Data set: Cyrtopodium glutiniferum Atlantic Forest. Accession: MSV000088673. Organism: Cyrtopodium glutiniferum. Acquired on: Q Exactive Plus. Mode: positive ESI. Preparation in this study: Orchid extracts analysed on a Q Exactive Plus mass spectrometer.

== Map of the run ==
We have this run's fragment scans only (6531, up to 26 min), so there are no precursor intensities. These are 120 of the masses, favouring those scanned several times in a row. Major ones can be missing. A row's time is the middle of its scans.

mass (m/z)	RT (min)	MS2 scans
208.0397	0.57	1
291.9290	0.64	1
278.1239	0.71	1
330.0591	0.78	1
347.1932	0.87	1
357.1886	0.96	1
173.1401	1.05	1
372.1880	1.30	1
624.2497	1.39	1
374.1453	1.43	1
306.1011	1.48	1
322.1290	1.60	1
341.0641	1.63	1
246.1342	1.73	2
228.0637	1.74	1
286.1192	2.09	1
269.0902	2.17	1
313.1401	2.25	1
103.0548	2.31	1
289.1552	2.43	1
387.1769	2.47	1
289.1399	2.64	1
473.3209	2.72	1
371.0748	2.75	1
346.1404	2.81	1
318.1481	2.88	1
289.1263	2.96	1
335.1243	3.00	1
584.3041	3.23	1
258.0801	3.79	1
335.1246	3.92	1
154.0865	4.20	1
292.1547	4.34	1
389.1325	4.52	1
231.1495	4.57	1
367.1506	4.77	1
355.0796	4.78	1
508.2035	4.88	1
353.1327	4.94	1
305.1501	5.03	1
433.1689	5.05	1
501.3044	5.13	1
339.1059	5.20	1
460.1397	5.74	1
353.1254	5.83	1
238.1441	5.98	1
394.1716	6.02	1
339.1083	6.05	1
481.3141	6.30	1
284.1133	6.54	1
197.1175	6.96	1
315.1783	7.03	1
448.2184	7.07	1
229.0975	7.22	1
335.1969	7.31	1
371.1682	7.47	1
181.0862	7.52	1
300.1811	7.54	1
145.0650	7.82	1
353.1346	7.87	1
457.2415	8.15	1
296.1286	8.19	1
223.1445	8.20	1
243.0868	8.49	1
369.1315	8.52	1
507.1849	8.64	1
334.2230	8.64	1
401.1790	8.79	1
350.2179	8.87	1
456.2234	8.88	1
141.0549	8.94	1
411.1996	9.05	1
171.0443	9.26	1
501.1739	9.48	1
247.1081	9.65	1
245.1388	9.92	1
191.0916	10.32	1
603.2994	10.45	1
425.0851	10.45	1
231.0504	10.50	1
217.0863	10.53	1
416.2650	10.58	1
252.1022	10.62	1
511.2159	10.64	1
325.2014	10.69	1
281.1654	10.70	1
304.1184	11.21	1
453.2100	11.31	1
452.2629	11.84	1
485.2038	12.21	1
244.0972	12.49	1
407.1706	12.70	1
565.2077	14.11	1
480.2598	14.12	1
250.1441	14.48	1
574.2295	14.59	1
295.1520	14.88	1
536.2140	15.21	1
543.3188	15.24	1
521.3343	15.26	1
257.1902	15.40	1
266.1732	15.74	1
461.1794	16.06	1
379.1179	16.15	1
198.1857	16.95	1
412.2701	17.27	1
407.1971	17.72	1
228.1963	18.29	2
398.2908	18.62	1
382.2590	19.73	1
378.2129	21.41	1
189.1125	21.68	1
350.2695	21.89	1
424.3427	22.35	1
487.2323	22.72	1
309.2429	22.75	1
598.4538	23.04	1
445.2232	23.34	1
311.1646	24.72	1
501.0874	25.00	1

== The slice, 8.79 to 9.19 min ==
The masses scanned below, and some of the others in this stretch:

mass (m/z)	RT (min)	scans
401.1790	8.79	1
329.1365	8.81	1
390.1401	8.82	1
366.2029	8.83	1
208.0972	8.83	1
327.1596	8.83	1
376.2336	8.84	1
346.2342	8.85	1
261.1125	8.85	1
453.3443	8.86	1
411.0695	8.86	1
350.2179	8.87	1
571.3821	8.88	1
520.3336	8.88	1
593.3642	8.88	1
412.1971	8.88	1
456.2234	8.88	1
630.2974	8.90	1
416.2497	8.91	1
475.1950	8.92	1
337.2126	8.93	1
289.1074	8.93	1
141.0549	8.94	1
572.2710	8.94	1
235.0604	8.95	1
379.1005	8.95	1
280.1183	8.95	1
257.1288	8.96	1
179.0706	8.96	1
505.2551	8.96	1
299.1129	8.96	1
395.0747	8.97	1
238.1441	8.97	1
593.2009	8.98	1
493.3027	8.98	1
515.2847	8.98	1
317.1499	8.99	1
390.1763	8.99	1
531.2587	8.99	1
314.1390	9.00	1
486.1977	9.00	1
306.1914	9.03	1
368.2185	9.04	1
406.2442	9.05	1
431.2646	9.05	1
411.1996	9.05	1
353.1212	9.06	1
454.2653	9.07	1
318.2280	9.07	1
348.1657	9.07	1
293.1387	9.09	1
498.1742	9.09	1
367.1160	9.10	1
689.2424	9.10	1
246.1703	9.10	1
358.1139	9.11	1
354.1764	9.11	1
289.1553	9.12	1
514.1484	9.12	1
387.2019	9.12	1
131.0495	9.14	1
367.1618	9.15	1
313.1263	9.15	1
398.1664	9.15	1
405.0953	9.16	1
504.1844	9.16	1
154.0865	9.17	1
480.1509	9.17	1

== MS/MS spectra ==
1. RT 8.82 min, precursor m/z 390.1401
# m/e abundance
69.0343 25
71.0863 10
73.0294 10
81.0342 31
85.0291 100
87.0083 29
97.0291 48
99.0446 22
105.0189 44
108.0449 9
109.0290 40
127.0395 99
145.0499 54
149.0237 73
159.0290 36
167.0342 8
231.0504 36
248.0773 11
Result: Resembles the [M+NH4]+ spectrum of a known compound (Cc1cc(OC2OC(COC(=O)CC(=O)O)C(O)C(O)C2O)c(C(C)C)cc1O, m/z 432.1864); the precursor differs by -C3H6. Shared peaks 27, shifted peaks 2. So [M+NH4]+ of C16H20O10. The link is tentative.
Fragment ions:
m/z 69.0343 C4H5O+
m/z 73.0294 C3H5O2+
m/z 81.0342 C5H5O+
m/z 85.0291 C4H5O2+
m/z 87.0083 C3H3O3+
m/z 97.0291 C5H5O2+
m/z 99.0446 C5H7O2+
m/z 105.0189 C3H5O4+
m/z 108.0449 C6H6NO+
m/z 109.0290 C6H5O2+
m/z 127.0395 C6H7O3+
m/z 145.0499 C6H9O4+
m/z 159.0290 C6H7O5+
m/z 231.0504 C9H11O7+

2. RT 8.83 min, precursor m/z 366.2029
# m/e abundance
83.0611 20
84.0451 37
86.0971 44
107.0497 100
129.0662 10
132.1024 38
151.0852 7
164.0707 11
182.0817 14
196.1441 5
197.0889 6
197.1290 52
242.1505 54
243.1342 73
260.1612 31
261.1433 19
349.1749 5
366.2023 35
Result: Likely formula C18H27N3O5 ([M+H]+, ion C18H28N3O5+). (p = 0.99). Class: Carboxylic acids and derivatives.
Fragment ions:
m/z 83.0611 C4H7N2+
m/z 84.0451 C4H6NO+
m/z 86.0971 C5H12N+
m/z 107.0497 C7H7O+
m/z 129.0662 C5H9N2O2+
m/z 132.1024 C6H14NO2+
m/z 164.0707 C9H10NO2+
m/z 182.0817 C9H12NO3+
m/z 197.1290 C10H17N2O2+
m/z 242.1505 C11H20N3O3+
m/z 243.1342 C11H19N2O4+
m/z 260.1612 C11H22N3O4+
m/z 366.2023 C18H28N3O5+ (precursor)

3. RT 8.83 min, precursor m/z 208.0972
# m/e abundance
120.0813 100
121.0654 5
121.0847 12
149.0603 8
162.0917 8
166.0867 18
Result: [M+H]+ of C11H13NO3. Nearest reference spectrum N-acetylphenylalanine, CC(=O)NC(Cc1ccccc1)C(=O)O; the fit is partial, so an isomer is as likely. Class: Organic acids and derivatives > Carboxylic acids and derivatives.
Fragment ions:
m/z 120.0813 C8H10N+ (C3H4O3 lost)
m/z 149.0603 C9H9O2+ (C2H5NO lost)
m/z 162.0917 C10H12NO+ (CH2O2 lost)
m/z 166.0867 C9H12NO2+ (C2H2O lost)

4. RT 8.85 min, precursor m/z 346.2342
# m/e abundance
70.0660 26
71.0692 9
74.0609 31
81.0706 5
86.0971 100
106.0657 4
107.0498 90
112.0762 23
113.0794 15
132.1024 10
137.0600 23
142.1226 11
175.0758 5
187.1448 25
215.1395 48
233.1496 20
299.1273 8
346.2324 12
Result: Likely formula C16H31N3O5 ([M+H]+, ion C16H32N3O5+). (p = 0.98).
Fragment ions:
m/z 70.0660 C4H8N+
m/z 74.0609 C3H8NO+
m/z 81.0706 C6H9+
m/z 86.0971 C5H12N+
m/z 106.0657 C7H8N+
m/z 107.0498 C7H7O+
m/z 112.0762 C6H10NO+
m/z 132.1024 C6H14NO2+
m/z 137.0600 C8H9O2+
m/z 142.1226 C8H16NO+
m/z 175.0758 C11H11O2+
m/z 187.1448 C9H19N2O2+
m/z 215.1395 C10H19N2O3+
m/z 346.2324 C16H32N3O5+ (precursor)

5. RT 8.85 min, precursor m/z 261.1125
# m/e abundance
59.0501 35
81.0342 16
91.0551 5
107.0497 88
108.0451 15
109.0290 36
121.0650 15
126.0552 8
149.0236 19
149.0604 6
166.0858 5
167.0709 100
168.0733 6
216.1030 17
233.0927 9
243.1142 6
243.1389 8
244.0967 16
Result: Likely formula C15H16O4 ([M+H]+, ion C15H17O4+). (p = 0.97).
Fragment ions:
m/z 59.0501 C3H7O+
m/z 81.0342 C5H5O+
m/z 91.0551 C7H7+
m/z 107.0497 C7H7O+
m/z 109.0290 C6H5O2+
m/z 121.0650 C8H9O+
m/z 149.0236 C8H5O3+
m/z 149.0604 C9H9O2+
m/z 167.0709 C9H11O3+ (C6H6O lost)

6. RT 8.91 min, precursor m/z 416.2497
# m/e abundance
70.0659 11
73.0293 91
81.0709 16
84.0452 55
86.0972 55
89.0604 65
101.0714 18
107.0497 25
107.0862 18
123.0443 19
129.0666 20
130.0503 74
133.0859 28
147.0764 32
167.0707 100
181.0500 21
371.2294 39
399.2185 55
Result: Ion formula C17H38NO10+; adduct and structure open. This scan alone may not settle the call. (p = 0.91).
Fragment ions:
m/z 73.0293 C3H5O2+
m/z 81.0709 C6H9+
m/z 89.0604 C4H9O2+
m/z 107.0497 C7H7O+
m/z 107.0862 C8H11+
m/z 123.0443 C7H7O2+
m/z 133.0859 C6H13O3+
m/z 167.0707 C9H11O3+
m/z 181.0500 C9H9O4+
m/z 371.2294 C16H35O9+ (CH3NO lost)

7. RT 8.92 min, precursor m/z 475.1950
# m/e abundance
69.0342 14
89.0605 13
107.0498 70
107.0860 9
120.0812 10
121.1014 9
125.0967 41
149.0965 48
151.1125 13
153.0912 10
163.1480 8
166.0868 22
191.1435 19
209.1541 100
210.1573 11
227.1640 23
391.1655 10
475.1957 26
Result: By mass alone: 151.1125 C10H15O+, 149.0965 C10H13O+, 125.0967 C8H13O+, 121.1014 C9H13+, 120.0812 C8H10N+, 107.0860 C8H11+, 107.0498 C7H7O+, 89.0605 C4H9O2+, 69.0342 C4H5O+.

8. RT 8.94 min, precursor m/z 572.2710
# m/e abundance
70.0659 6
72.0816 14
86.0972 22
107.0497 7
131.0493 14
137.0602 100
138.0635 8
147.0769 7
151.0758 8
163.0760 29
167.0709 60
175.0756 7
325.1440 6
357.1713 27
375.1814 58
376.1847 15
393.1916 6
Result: Ion formula C27H42NO12+; adduct and structure open. (p = 1.00). Class: Lignan glycosides.
Fragment ions:
m/z 107.0497 C7H7O+
m/z 131.0493 C9H7O+
m/z 137.0602 C8H9O2+
m/z 151.0758 C9H11O2+
m/z 163.0760 C10H11O2+
m/z 167.0709 C9H11O3+
m/z 175.0756 C11H11O2+
m/z 375.1814 C21H27O6+

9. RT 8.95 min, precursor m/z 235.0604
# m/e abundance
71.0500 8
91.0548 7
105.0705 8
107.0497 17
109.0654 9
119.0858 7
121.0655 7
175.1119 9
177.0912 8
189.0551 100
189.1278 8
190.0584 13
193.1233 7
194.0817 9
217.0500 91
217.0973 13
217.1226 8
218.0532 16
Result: Likely formula C12H10O5 ([M+H]+, ion C12H11O5+). (p = 0.84).
Fragment ions:
m/z 71.0500 C4H7O+
m/z 91.0548 C7H7+
m/z 105.0705 C8H9+
m/z 107.0497 C7H7O+
m/z 119.0858 C9H11+
m/z 121.0655 C8H9O+
m/z 189.0551 C11H9O3+ (CH2O2 lost)
m/z 217.0500 C12H9O4+ (H2O lost)

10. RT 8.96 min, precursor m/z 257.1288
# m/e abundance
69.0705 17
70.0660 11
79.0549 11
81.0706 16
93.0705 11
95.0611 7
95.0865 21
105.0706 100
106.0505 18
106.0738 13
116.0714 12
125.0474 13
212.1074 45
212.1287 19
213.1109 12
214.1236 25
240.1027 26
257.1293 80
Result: Ion formula C15H17N2O2+; adduct and structure open. (p = 0.96).
Fragment ions:
m/z 69.0705 C5H9+
m/z 70.0660 C4H8N+
m/z 79.0549 C6H7+
m/z 81.0706 C6H9+
m/z 93.0705 C7H9+
m/z 95.0611 C5H7N2+
m/z 95.0865 C7H11+
m/z 105.0706 C8H9+
m/z 116.0714 C5H10NO2+
m/z 125.0474 C6H7NO2+•
m/z 212.1074 C14H14NO+ (CH3NO lost)
m/z 214.1236 C14H16NO+ (HNCO lost)
m/z 240.1027 C15H14NO2+ (NH3 lost)
m/z 257.1293 C15H17N2O2+ (precursor)

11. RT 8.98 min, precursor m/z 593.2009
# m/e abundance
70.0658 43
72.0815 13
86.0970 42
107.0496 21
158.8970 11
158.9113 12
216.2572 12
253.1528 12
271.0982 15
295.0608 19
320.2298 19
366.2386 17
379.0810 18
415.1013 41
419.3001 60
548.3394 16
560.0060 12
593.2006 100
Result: By mass alone: 107.0496 C7H7O+, 86.0970 C5H12N+, 72.0815 C4H10N+, 70.0658 C4H8N+. Possible markers: 86.0970 (leucine or isoleucine immonium), 70.0658 (proline immonium).

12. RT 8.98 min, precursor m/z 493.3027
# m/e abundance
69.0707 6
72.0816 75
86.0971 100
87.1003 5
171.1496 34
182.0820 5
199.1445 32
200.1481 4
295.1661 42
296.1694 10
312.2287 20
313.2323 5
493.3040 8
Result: Likely formula C25H40N4O6 ([M+H]+, ion C25H41N4O6+). (p = 1.00). Class: Polypeptides.
Fragment ions:
m/z 69.0707 C5H9+
m/z 72.0816 C4H10N+
m/z 86.0971 C5H12N+
m/z 171.1496 C9H19N2O+
m/z 182.0820 C9H12NO3+
m/z 199.1445 C10H19N2O2+
m/z 295.1661 C15H23N2O4+
m/z 493.3040 C25H41N4O6+ (precursor)
Ranked candidates for C25H40N4O6 [M+H]+:
CCC(C)C(NC(=O)C(NC(=O)C(N)C(C)C)C(C)C)C(=O)NC(Cc1ccc(O)cc1)C(=O)O (in silico): 13%
CC(C)CC(NC(=O)C(NC(=O)C(N)C(C)C)C(C)C)C(=O)NC(Cc1ccc(O)cc1)C(=O)O (in silico): 4%
none of these: 83%

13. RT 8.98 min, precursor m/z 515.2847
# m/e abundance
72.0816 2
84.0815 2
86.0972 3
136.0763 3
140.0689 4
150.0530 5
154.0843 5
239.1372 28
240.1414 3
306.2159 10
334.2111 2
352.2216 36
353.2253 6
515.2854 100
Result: Comes out with scan 12, and together they fit one molecule, C25H40N4O6, as [M+H]+ there and [M+Na]+ here. That would make the ion C25H40N4NaO6+.
Fragment ions:
m/z 72.0816 C4H10N+
m/z 84.0815 C5H10N+
m/z 86.0972 C5H12N+
m/z 136.0763 C8H10NO+
m/z 140.0689 C5H11NNaO2+
m/z 150.0530 C6H9NNaO2+
m/z 154.0843 C6H13NNaO2+
m/z 239.1372 C10H20N2NaO3+
m/z 306.2159 C15H29N3NaO2+
m/z 334.2111 C16H29N3NaO3+
m/z 352.2216 C16H31N3NaO4+
m/z 515.2854 C25H40N4NaO6+ (precursor)

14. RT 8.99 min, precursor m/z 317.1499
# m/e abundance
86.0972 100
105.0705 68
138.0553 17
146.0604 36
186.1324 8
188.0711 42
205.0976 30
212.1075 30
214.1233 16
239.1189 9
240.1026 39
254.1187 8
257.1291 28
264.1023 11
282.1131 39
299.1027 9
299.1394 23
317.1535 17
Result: Ion formula C17H21N2O4+; adduct and structure open. (p = 0.95).
Fragment ions:
m/z 86.0972 C5H12N+
m/z 105.0705 C8H9+
m/z 138.0553 C7H8NO2+
m/z 146.0604 C9H8NO+
m/z 188.0711 C11H10NO2+
m/z 205.0976 C11H13N2O2+
m/z 212.1075 C14H14NO+
m/z 214.1233 C14H16NO+
m/z 239.1189 C15H15N2O+ (C2H6O3 lost)
m/z 240.1026 C15H14NO2+ (C2H7NO2 lost)
m/z 254.1187 C16H16NO2+ (CH5NO2 lost)
m/z 257.1291 C15H17N2O2+ (C2H4O2 lost)
m/z 264.1023 C17H14NO2+ (2 H2O + NH3 lost)
m/z 282.1131 C17H16NO3+ (H2O + NH3 lost)
m/z 317.1535 C17H21N2O4+ (precursor)

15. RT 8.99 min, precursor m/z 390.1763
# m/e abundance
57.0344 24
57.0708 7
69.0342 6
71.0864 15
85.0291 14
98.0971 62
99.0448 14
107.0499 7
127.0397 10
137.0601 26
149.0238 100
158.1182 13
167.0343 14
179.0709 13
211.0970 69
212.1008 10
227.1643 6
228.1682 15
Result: Ion formula C17H28NO9+; adduct and structure open. (p = 0.95).
Fragment ions:
m/z 57.0344 C3H5O+
m/z 57.0708 C4H9+
m/z 69.0342 C4H5O+
m/z 71.0864 C5H11+
m/z 85.0291 C4H5O2+
m/z 99.0448 C5H7O2+
m/z 107.0499 C7H7O+
m/z 127.0397 C6H7O3+
m/z 137.0601 C8H9O2+
m/z 149.0238 C8H5O3+
m/z 158.1182 C8H16NO2+
m/z 167.0343 C8H7O4+
m/z 179.0709 C10H11O3+
m/z 211.0970 C11H15O4+

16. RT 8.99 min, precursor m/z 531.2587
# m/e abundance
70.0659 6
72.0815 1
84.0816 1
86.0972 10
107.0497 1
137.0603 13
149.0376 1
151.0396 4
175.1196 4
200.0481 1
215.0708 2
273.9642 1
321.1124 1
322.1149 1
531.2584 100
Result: Elutes with scan 12, and the two masses fit one molecule, C25H40N4O6, as [M+H]+ there and [M+K]+ here. The ion is then C25H40KN4O6+.
Fragment ions:
m/z 70.0659 C4H8N+
m/z 72.0815 C4H10N+
m/z 84.0816 C5H10N+
m/z 86.0972 C5H12N+
m/z 107.0497 C7H7O+
m/z 137.0603 C8H9O2+
m/z 149.0376 C7H10KO+
m/z 175.1196 C6H15N4O2+
m/z 200.0481 C10H11KNO+
m/z 321.1124 C15H22KO5+
m/z 531.2584 C25H40KN4O6+ (precursor)

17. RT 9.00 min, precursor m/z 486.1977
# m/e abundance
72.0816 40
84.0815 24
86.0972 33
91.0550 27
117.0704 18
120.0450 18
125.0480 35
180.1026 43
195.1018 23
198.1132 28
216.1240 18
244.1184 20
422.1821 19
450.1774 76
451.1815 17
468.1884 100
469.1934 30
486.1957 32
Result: Likely formula C22H31NO11 ([M+H]+, ion C22H32NO11+). (p = 0.93).
Fragment ions:
m/z 72.0816 C4H10N+
m/z 84.0815 C5H10N+
m/z 86.0972 C5H12N+
m/z 91.0550 C7H7+
m/z 117.0704 C9H9+
m/z 120.0450 C7H6NO+
m/z 125.0480 C6H7NO2+•
m/z 180.1026 C10H14NO2+
m/z 195.1018 C11H15O3+
m/z 198.1132 C10H16NO3+
m/z 216.1240 C10H18NO4+
m/z 244.1184 C11H18NO5+
m/z 422.1821 C21H28NO8+ (CH2O2 + H2O lost)
m/z 450.1774 C22H28NO9+ (2 H2O lost)
m/z 468.1884 C22H30NO10+ (H2O lost)
m/z 486.1957 C22H32NO11+ (precursor)

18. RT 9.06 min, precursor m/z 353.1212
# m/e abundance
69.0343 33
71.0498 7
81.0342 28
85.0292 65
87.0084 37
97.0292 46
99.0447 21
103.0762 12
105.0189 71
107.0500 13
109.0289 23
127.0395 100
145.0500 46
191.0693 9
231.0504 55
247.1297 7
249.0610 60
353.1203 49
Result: Likely formula C15H22O8 ([M+Na]+, ion C15H22NaO8+). (p = 0.94).
Fragment ions:
m/z 69.0343 C4H5O+
m/z 71.0498 C4H7O+
m/z 81.0342 C5H5O+
m/z 85.0292 C4H5O2+
m/z 87.0084 C3H3O3+
m/z 97.0292 C5H5O2+
m/z 99.0447 C5H7O2+
m/z 103.0762 C5H11O2+
m/z 105.0189 C3H5O4+
m/z 107.0500 C7H7O+
m/z 109.0289 C6H5O2+
m/z 127.0395 C6H7O3+
m/z 145.0500 C6H9O4+
m/z 191.0693 C9H12NaO3+
m/z 231.0504 C9H11O7+
m/z 249.0610 C9H13O8+
m/z 353.1203 C15H22NaO8+ (precursor)

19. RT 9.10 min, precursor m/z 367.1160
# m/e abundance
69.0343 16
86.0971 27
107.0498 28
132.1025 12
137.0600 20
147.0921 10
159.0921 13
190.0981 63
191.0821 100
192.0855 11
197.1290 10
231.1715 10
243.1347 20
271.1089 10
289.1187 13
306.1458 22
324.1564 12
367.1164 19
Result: By mass alone: 159.0921 C10H11N2+, 147.0921 C9H11N2+, 132.1025 C6H14NO2+, 107.0498 C7H7O+, 86.0971 C5H12N+. Possible markers: 86.0971 (leucine or isoleucine immonium).

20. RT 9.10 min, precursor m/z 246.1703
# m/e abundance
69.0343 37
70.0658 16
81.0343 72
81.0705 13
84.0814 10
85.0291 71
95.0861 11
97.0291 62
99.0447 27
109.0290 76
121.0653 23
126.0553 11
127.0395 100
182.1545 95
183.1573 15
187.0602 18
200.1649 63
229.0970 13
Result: Ion formula C12H24NO4+; adduct and structure open. (p = 0.97).
Fragment ions:
m/z 69.0343 C4H5O+
m/z 70.0658 C4H8N+
m/z 81.0343 C5H5O+
m/z 81.0705 C6H9+
m/z 84.0814 C5H10N+
m/z 85.0291 C4H5O2+
m/z 95.0861 C7H11+
m/z 97.0291 C5H5O2+
m/z 99.0447 C5H7O2+
m/z 109.0290 C6H5O2+
m/z 121.0653 C8H9O+
m/z 126.0553 C6H8NO2+
m/z 127.0395 C6H7O3+
m/z 182.1545 C11H20NO+ (CH2O2 + H2O lost)
m/z 200.1649 C11H22NO2+ (CH2O2 lost)

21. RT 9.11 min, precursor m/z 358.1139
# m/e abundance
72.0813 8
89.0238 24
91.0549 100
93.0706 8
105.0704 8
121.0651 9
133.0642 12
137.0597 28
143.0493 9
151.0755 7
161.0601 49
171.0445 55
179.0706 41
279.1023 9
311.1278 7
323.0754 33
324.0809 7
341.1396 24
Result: Ion formula C15H20NO9+; adduct and structure open. (p = 0.95).
Fragment ions:
m/z 89.0238 C3H5O3+
m/z 91.0549 C7H7+
m/z 93.0706 C7H9+
m/z 105.0704 C8H9+
m/z 121.0651 C8H9O+
m/z 137.0597 C8H9O2+
m/z 143.0493 C10H7O+
m/z 151.0755 C9H11O2+
m/z 161.0601 C10H9O2+
m/z 171.0445 C11H7O2+
m/z 179.0706 C10H11O3+

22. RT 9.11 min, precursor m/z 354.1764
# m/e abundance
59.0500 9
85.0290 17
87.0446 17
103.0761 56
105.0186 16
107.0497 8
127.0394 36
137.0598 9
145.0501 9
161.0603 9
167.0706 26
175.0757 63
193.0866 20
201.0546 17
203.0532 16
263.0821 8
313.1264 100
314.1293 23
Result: Likely formula C14H24O9 ([M+NH4]+, ion C14H28NO9+). This scan alone may not settle the call. (p = 0.92).
Fragment ions:
m/z 59.0500 C3H7O+
m/z 85.0290 C4H5O2+
m/z 87.0446 C4H7O2+
m/z 103.0761 C5H11O2+
m/z 105.0186 C3H5O4+
m/z 107.0497 C7H7O+
m/z 127.0394 C6H7O3+
m/z 137.0598 C8H9O2+
m/z 145.0501 C6H9O4+
m/z 161.0603 C10H9O2+
m/z 167.0706 C9H11O3+
m/z 175.0757 C11H11O2+
m/z 193.0866 C11H13O3+

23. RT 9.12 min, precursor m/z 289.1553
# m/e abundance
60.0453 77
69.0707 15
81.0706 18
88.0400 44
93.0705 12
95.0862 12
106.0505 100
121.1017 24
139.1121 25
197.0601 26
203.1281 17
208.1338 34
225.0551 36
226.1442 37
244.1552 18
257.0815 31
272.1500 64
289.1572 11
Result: Likely formula C16H20N2O3 ([M+H]+, ion C16H21N2O3+). This scan alone may not settle the call. (p = 0.86).
Fragment ions:
m/z 60.0453 C2H6NO+
m/z 69.0707 C5H9+
m/z 81.0706 C6H9+
m/z 88.0400 C3H6NO2+
m/z 93.0705 C7H9+
m/z 95.0862 C7H11+
m/z 106.0505 C3H8NO3+
m/z 121.1017 C9H13+
m/z 139.1121 C9H15O+
m/z 197.0601 C13H9O2+
m/z 208.1338 C12H18NO2+ (C4H3NO lost)
m/z 289.1572 C16H21N2O3+ (precursor)

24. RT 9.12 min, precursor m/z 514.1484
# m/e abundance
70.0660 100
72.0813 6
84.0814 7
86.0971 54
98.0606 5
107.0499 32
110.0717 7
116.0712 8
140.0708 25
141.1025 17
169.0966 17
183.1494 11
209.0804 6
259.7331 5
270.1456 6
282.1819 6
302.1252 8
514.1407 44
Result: By mass alone: 116.0712 C5H10NO2+, 110.0717 C5H8N3+, 107.0499 C7H7O+, 98.0606 C5H8NO+, 86.0971 C5H12N+, 84.0814 C5H10N+, 72.0813 C4H10N+. Possible markers: 86.0971 (leucine or isoleucine immonium).

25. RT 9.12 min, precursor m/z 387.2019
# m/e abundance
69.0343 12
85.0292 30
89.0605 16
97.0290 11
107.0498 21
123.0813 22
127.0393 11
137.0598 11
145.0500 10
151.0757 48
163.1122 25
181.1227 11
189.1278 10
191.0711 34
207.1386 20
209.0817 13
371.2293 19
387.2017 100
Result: Likely formula C19H30O8 ([M+H]+, ion C19H31O8+). (p = 0.95).
Fragment ions:
m/z 69.0343 C4H5O+
m/z 85.0292 C4H5O2+
m/z 89.0605 C4H9O2+
m/z 97.0290 C5H5O2+
m/z 107.0498 C7H7O+
m/z 123.0813 C8H11O+
m/z 127.0393 C6H7O3+
m/z 137.0598 C8H9O2+
m/z 145.0500 C6H9O4+
m/z 151.0757 C9H11O2+
m/z 163.1122 C11H15O+
m/z 181.1227 C11H17O2+
m/z 189.1278 C13H17O+
m/z 191.0711 C11H11O3+
m/z 207.1386 C13H19O2+
m/z 209.0817 C11H13O4+
m/z 387.2017 C19H31O8+ (precursor)

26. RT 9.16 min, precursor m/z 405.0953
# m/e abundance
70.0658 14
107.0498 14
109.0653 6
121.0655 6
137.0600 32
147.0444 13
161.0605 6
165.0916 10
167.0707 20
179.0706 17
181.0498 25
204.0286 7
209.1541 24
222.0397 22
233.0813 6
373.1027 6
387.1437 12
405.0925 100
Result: By mass alone: 121.0655 C8H9O+, 109.0653 C7H9O+, 107.0498 C7H7O+, 70.0658 C4H8N+. Possible markers: 70.0658 (proline immonium).

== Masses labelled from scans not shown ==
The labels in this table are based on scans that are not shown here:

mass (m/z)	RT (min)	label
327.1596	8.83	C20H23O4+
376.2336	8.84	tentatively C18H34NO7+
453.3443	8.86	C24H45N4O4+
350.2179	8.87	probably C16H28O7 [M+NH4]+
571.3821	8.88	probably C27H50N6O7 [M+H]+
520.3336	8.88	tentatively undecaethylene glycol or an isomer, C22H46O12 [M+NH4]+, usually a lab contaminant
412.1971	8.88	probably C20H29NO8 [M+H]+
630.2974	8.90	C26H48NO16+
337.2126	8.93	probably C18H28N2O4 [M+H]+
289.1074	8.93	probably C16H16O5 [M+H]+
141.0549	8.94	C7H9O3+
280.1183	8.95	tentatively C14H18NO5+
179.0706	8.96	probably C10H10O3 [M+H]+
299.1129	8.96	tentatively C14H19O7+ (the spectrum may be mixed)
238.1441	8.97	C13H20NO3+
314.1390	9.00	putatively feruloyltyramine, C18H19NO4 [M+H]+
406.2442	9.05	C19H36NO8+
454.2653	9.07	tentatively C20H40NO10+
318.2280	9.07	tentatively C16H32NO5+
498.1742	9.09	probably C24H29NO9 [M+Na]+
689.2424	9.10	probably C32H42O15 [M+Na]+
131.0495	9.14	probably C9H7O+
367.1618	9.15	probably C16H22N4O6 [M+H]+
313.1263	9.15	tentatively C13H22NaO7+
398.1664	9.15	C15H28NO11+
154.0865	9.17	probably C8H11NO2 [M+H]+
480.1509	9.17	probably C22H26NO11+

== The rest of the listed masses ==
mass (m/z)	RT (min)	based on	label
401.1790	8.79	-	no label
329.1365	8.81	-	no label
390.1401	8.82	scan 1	probably C16H20O10 [M+NH4]+
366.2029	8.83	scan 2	probably C18H27N3O5 [M+H]+
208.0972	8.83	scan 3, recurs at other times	tentatively N-acetylphenylalanine or an isomer, C11H13NO3 [M+H]+ (perhaps background, or a peak's tail)
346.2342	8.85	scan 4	probably C16H31N3O5 [M+H]+
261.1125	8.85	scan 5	probably C15H16O4 [M+H]+
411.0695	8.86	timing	probably [M+K]+ of the molecule that gives 390.1401 (C16H20O10)
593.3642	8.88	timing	probably [M+Na]+ of the molecule that gives 571.3821 (C27H50N6O7)
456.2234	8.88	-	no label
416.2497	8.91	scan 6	probably C17H38NO10+
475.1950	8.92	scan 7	no label
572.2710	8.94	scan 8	C27H42NO12+
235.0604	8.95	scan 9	probably C12H10O5 [M+H]+
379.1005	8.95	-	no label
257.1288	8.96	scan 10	C15H17N2O2+
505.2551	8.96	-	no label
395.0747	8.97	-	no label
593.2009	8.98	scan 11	no label
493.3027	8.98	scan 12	probably C25H40N4O6 [M+H]+
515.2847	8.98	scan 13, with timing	probably [M+Na]+ of the molecule that gives 493.3027 (C25H40N4O6)
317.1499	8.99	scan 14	C17H21N2O4+
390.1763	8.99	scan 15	C17H28NO9+
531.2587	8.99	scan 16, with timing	probably [M+K]+ of the molecule that gives 493.3027 (C25H40N4O6)
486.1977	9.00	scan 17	probably C22H31NO11 [M+H]+
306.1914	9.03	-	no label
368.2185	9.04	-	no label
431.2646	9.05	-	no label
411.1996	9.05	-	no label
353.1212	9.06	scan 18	probably C15H22O8 [M+Na]+
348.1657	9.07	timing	probably [M+NH4]+ of the molecule that gives 353.1212 (C15H22O8)
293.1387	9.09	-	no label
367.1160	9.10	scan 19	no label
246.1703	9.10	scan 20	C12H24NO4+
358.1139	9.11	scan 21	C15H20NO9+
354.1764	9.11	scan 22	probably C14H24O9 [M+NH4]+
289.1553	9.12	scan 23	probably C16H20N2O3 [M+H]+
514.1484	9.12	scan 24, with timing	probably [M+K]+ of the molecule that gives 498.1742 (C24H29NO9)
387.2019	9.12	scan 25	probably C19H30O8 [M+H]+
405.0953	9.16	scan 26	no label
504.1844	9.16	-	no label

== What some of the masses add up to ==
- At 8.82 min, 2 masses probably come from one molecule, C16H20O10: 390.1401 [M+NH4]+ and 411.0695 [M+K]+.
- At 8.88 min, 2 masses probably come from one molecule, C27H50N6O7: 571.3821 [M+H]+ and 593.3642 [M+Na]+.
- At 8.98 min, 3 masses probably come from one molecule, C25H40N4O6: 493.3027 [M+H]+, 515.2847 [M+Na]+ and 531.2587 [M+K]+.
- At 9.06 min, 2 masses probably come from one molecule, C15H22O8: 353.1212 [M+Na]+ and 348.1657 [M+NH4]+.
- At 9.09 min, 2 masses probably come from one molecule, C24H29NO9: 498.1742 [M+Na]+ and 514.1484 [M+K]+.